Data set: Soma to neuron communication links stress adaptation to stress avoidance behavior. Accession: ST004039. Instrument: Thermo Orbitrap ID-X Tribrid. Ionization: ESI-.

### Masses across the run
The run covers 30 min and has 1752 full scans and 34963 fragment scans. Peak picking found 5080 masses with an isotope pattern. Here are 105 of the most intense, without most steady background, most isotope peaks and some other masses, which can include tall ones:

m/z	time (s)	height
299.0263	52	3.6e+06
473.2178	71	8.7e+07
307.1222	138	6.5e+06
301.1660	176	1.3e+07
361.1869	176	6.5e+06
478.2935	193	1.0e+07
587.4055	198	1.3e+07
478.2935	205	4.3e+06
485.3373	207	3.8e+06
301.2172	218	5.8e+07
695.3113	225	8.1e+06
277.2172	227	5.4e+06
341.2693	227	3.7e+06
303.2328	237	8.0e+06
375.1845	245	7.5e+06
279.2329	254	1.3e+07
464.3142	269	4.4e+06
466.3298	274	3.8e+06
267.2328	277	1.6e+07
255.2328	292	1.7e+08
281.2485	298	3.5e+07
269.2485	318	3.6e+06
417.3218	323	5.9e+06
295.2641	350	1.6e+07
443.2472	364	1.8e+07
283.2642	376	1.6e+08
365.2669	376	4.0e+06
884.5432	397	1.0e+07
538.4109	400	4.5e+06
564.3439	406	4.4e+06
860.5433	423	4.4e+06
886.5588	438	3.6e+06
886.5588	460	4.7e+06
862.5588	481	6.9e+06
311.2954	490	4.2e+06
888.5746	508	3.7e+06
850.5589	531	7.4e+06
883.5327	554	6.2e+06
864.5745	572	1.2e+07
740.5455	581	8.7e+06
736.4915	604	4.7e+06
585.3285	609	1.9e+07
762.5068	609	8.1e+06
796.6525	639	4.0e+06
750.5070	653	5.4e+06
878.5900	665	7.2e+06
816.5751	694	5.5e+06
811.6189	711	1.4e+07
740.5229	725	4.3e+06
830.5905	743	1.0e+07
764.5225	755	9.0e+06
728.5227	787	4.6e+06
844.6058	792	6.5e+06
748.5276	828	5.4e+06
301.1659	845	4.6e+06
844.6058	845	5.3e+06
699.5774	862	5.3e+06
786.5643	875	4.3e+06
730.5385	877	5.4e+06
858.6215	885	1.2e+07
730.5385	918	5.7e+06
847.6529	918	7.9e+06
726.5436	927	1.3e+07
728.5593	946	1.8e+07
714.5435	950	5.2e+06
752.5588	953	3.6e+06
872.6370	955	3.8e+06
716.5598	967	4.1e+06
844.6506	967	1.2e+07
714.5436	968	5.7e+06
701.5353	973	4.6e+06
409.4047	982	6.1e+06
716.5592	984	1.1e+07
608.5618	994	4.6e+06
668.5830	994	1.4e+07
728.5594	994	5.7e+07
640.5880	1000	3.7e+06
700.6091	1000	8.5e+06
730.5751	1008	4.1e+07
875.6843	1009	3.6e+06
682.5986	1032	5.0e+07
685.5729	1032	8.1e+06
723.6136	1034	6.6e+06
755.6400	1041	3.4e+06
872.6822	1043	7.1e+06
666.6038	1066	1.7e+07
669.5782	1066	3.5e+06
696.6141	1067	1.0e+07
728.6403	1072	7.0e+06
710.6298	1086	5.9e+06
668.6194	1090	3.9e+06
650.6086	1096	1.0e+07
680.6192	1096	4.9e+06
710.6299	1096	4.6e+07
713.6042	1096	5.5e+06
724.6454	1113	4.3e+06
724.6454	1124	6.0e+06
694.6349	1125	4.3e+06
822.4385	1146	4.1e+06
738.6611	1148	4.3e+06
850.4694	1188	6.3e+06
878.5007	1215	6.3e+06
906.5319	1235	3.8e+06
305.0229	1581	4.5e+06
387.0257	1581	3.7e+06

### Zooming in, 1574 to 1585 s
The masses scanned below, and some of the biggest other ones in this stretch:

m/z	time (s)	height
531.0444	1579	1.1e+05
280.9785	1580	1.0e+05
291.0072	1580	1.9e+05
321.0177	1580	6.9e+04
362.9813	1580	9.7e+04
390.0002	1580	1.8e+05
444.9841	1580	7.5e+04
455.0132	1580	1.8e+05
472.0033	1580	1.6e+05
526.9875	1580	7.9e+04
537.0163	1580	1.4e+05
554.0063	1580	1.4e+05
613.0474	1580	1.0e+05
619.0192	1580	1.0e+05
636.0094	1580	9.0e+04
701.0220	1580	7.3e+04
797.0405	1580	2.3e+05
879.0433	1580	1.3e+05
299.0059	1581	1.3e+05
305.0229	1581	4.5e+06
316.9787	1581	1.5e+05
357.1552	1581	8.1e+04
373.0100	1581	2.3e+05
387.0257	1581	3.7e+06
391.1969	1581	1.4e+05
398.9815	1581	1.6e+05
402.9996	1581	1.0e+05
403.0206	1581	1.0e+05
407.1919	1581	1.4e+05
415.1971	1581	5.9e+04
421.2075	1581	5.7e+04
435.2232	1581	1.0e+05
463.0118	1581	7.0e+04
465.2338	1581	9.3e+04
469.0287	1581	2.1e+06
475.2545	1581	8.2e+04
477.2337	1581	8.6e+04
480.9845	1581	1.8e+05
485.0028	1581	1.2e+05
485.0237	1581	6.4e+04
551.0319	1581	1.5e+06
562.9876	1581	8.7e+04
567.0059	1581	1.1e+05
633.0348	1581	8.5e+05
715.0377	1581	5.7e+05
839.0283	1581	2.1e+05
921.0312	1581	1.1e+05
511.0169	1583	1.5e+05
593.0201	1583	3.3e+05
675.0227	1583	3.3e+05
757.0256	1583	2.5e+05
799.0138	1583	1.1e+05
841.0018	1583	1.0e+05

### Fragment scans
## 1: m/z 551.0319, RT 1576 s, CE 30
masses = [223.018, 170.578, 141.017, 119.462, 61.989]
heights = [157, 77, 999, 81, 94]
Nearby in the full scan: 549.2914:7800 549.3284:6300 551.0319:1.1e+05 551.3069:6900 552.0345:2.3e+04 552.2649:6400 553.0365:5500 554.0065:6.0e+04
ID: Probably not a sample metabolite as such: salt cluster ion, C14H21O14Na6-.

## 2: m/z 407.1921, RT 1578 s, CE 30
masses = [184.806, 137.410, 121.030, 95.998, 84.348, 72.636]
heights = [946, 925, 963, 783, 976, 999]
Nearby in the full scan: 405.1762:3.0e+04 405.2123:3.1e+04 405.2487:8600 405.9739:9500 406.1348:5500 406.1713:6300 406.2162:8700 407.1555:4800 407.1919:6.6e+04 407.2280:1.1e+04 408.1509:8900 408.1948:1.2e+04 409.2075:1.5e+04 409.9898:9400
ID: Tentative composition C18H31O10-. This scan alone may not settle the call. Much of the strong signal is not assigned to this ion.

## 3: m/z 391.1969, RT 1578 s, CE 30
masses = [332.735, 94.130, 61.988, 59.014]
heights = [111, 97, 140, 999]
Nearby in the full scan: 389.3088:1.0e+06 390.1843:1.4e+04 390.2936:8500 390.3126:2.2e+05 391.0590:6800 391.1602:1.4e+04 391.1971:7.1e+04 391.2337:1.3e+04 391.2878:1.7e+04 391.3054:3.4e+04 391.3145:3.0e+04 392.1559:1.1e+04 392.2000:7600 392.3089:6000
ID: Tentative composition C18H31O9-. The spectrum may be mixed.

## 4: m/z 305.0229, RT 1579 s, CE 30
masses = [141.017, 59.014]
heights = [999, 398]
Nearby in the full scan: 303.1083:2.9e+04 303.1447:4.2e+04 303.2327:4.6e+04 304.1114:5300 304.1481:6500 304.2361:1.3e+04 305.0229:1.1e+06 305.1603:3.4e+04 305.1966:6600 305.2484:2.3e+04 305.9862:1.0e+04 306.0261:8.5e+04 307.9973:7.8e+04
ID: Probably not a sample metabolite as such: salt cluster ion, C8H12O8Na3-.

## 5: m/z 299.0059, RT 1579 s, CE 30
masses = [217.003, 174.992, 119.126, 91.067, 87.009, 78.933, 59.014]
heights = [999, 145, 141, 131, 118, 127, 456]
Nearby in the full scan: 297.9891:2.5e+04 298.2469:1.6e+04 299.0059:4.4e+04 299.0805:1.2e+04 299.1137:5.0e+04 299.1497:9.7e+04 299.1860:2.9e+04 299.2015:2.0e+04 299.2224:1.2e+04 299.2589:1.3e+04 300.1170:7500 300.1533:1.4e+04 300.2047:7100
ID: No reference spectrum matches. No confident formula. The spectrum may be mixed.

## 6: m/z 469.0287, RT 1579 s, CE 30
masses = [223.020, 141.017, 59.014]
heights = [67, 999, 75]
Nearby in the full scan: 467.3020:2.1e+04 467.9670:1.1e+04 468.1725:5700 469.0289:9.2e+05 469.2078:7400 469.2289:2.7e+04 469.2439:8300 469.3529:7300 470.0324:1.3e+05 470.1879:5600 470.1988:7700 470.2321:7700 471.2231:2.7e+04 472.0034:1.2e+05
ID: Probably not a sample metabolite as such: salt cluster ion, C12H18O12Na5-.

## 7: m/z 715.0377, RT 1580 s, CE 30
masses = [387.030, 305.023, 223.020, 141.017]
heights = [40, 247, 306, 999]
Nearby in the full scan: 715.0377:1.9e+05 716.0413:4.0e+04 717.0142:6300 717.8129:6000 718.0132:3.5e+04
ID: Probably not a sample metabolite as such: salt cluster ion, C18H27O18Na8-.

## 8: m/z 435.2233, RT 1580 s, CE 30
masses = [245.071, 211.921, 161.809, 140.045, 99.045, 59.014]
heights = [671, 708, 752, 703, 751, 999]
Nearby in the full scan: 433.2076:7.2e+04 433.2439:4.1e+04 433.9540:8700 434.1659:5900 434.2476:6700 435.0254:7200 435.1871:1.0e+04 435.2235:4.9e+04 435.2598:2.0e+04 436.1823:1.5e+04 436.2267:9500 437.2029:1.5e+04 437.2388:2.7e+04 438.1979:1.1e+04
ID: Composition C20H35O10-; not identified further. This scan alone may not settle the call. Much of the strong signal is not assigned to this ion.

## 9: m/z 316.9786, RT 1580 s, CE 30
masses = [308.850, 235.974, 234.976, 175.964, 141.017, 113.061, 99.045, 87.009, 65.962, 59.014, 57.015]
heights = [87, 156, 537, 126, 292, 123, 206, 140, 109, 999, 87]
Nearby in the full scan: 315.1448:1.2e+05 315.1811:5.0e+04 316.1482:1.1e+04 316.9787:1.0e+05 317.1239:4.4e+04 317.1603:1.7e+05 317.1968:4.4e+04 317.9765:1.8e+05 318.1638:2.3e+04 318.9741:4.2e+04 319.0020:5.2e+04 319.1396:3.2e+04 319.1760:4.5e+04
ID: Probably not a sample metabolite as such: salt cluster ion, C2H11O9Na6-. The spectrum may be mixed.

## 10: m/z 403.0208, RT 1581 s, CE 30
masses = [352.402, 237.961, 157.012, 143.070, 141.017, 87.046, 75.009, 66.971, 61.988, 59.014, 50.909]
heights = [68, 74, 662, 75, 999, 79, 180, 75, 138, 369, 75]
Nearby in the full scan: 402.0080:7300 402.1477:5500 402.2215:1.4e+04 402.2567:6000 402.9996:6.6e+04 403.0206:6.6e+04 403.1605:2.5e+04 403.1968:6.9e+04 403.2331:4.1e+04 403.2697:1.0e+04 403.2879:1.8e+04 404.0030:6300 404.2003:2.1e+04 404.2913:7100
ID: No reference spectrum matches. No confident formula. The spectrum may be mixed.

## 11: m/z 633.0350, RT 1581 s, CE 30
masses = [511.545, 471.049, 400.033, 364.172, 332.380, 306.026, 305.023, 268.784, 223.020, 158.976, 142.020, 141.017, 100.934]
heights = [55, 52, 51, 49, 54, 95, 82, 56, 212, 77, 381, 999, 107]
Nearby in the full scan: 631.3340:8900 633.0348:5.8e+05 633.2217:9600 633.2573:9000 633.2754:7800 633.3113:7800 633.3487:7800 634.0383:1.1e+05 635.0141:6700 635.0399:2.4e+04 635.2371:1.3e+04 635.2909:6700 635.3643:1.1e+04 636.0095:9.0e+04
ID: Probably not a sample metabolite as such: salt cluster ion, C16H24O16Na7-.

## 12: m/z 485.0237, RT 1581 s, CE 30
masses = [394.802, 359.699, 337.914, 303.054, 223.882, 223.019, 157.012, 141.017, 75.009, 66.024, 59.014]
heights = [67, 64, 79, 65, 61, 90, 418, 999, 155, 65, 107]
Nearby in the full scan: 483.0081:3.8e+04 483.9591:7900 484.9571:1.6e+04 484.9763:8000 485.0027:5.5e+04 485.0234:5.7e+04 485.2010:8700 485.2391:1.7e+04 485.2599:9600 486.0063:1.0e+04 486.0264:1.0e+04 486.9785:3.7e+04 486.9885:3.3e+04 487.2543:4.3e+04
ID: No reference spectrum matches. No confident formula. The spectrum may be mixed.

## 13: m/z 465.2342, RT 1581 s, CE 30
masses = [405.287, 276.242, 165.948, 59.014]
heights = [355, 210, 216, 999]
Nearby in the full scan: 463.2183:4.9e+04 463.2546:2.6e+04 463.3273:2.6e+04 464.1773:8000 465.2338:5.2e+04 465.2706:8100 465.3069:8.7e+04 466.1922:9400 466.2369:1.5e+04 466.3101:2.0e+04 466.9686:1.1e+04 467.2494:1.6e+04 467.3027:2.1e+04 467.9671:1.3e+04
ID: Tentative composition C21H37O11-. This scan alone may not settle the call. The spectrum may be mixed.

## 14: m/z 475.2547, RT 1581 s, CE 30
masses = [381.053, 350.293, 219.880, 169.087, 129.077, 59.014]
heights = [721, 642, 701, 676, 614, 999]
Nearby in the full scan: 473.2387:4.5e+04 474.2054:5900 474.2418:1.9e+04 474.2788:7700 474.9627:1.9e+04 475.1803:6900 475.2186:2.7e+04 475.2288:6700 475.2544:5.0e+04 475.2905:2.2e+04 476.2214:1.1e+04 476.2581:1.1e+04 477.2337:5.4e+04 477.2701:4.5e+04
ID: Tentative composition C23H39O10-. Another ion of the same compound would help confirm this. The spectrum may be mixed.

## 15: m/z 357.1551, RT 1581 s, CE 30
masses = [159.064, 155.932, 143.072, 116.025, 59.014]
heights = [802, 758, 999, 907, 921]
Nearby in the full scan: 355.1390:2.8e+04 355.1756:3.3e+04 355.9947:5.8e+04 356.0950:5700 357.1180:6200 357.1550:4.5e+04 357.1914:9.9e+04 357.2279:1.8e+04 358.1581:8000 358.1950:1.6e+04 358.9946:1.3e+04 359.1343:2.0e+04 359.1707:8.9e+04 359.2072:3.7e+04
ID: Fragment formulas: 143.072 C7H11O3-, 59.014 C2H3O2-. Tentative composition C17H25O8-. The spectrum may be mixed.

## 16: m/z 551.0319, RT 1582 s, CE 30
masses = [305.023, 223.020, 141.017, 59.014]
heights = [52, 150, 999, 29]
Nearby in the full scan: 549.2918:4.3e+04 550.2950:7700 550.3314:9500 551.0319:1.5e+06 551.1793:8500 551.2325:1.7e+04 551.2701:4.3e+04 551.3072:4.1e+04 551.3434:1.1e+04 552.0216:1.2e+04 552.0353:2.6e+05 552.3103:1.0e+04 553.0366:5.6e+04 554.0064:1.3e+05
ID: Probably not a sample metabolite as such: salt cluster ion, C14H21O14Na6-.

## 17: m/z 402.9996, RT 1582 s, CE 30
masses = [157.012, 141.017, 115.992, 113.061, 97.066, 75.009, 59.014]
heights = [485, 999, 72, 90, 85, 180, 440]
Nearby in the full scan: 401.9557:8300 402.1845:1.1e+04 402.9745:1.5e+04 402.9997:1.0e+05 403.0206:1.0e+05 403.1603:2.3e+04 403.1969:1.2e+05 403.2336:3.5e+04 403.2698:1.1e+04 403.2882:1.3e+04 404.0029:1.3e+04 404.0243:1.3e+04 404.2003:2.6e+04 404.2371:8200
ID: Probably not a sample metabolite as such: salt cluster ion, C10H15O10Na3K-. The spectrum may be mixed.

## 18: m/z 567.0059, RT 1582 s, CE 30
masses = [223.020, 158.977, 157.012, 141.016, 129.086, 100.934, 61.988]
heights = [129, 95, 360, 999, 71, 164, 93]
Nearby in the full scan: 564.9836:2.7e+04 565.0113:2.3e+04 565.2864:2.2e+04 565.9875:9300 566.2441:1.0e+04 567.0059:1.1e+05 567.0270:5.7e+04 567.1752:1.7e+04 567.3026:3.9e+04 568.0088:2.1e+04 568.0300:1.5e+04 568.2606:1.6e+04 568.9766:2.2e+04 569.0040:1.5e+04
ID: Probably not a sample metabolite as such: salt cluster ion, C14H21O14Na5K-. The spectrum may be mixed.

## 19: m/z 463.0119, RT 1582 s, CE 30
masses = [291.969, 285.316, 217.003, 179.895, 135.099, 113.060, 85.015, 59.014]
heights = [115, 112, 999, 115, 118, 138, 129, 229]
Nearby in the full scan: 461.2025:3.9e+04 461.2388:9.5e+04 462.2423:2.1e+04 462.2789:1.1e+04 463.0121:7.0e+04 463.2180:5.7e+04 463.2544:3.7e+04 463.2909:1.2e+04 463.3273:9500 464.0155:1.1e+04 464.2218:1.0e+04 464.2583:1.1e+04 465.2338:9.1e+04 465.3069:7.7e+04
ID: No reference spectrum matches. No confident formula. The spectrum may be mixed.

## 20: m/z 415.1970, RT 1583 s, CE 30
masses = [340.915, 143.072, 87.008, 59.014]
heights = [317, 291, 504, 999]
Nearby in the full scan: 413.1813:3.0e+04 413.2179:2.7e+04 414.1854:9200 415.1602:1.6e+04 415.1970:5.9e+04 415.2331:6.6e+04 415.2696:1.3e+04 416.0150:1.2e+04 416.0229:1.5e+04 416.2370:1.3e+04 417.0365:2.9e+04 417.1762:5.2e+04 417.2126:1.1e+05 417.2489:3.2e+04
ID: Fragment formulas: 87.008 C3H3O3-, 59.014 C2H3O2-. Tentative composition C20H31O9-. The spectrum may be mixed.

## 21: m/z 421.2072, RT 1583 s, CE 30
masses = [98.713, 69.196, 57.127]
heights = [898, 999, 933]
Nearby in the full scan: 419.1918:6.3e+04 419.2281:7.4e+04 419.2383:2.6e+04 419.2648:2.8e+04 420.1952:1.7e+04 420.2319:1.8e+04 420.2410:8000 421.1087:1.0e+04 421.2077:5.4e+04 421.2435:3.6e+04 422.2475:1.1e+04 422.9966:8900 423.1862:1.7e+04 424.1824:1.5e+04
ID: Composition C19H33O10-; not identified further. Another ion of the same compound would help confirm this. Much of the strong signal is not assigned to this ion.

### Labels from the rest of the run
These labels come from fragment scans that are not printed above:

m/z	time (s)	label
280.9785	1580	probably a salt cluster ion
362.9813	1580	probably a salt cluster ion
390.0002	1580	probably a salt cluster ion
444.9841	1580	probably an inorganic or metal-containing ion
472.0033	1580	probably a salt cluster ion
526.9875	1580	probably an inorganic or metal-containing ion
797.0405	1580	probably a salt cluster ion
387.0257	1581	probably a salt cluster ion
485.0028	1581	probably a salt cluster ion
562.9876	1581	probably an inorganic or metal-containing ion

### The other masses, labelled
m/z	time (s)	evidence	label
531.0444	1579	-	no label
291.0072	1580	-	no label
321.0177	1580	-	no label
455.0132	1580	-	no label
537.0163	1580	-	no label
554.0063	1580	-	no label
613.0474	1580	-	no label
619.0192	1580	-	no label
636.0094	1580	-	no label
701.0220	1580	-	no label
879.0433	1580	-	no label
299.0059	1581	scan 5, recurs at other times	no label (perhaps background, or a peak's tail)
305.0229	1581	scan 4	probably a salt cluster ion
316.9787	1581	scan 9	probably a salt cluster ion
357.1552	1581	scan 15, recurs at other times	tentatively C17H25O8- (the spectrum may be mixed) (perhaps background, or a peak's tail)
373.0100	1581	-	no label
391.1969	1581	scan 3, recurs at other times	tentatively C18H31O9- (the spectrum may be mixed) (perhaps background, or a peak's tail)
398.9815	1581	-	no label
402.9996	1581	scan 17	probably a salt cluster ion
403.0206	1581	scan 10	no label
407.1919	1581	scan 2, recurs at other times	tentatively C18H31O10- (the spectrum may be mixed) (perhaps background, or a peak's tail)
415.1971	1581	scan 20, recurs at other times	tentatively C20H31O9- (the spectrum may be mixed) (perhaps background, or a peak's tail)
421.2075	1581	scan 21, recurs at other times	probably C19H33O10- (the spectrum may be mixed) (perhaps background, or a peak's tail)
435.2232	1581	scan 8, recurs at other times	probably C20H35O10- (the spectrum may be mixed) (perhaps background, or a peak's tail)
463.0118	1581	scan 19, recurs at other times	no label (perhaps background, or a peak's tail)
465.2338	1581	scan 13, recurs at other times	tentatively C21H37O11- (the spectrum may be mixed) (perhaps background, or a peak's tail)
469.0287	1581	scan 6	probably a salt cluster ion
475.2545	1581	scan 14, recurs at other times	tentatively C23H39O10- (the spectrum may be mixed) (perhaps background, or a peak's tail)
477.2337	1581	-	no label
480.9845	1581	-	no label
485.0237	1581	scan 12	no label
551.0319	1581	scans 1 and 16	probably a salt cluster ion
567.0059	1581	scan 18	probably a salt cluster ion
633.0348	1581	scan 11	probably a salt cluster ion
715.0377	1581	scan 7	probably a salt cluster ion
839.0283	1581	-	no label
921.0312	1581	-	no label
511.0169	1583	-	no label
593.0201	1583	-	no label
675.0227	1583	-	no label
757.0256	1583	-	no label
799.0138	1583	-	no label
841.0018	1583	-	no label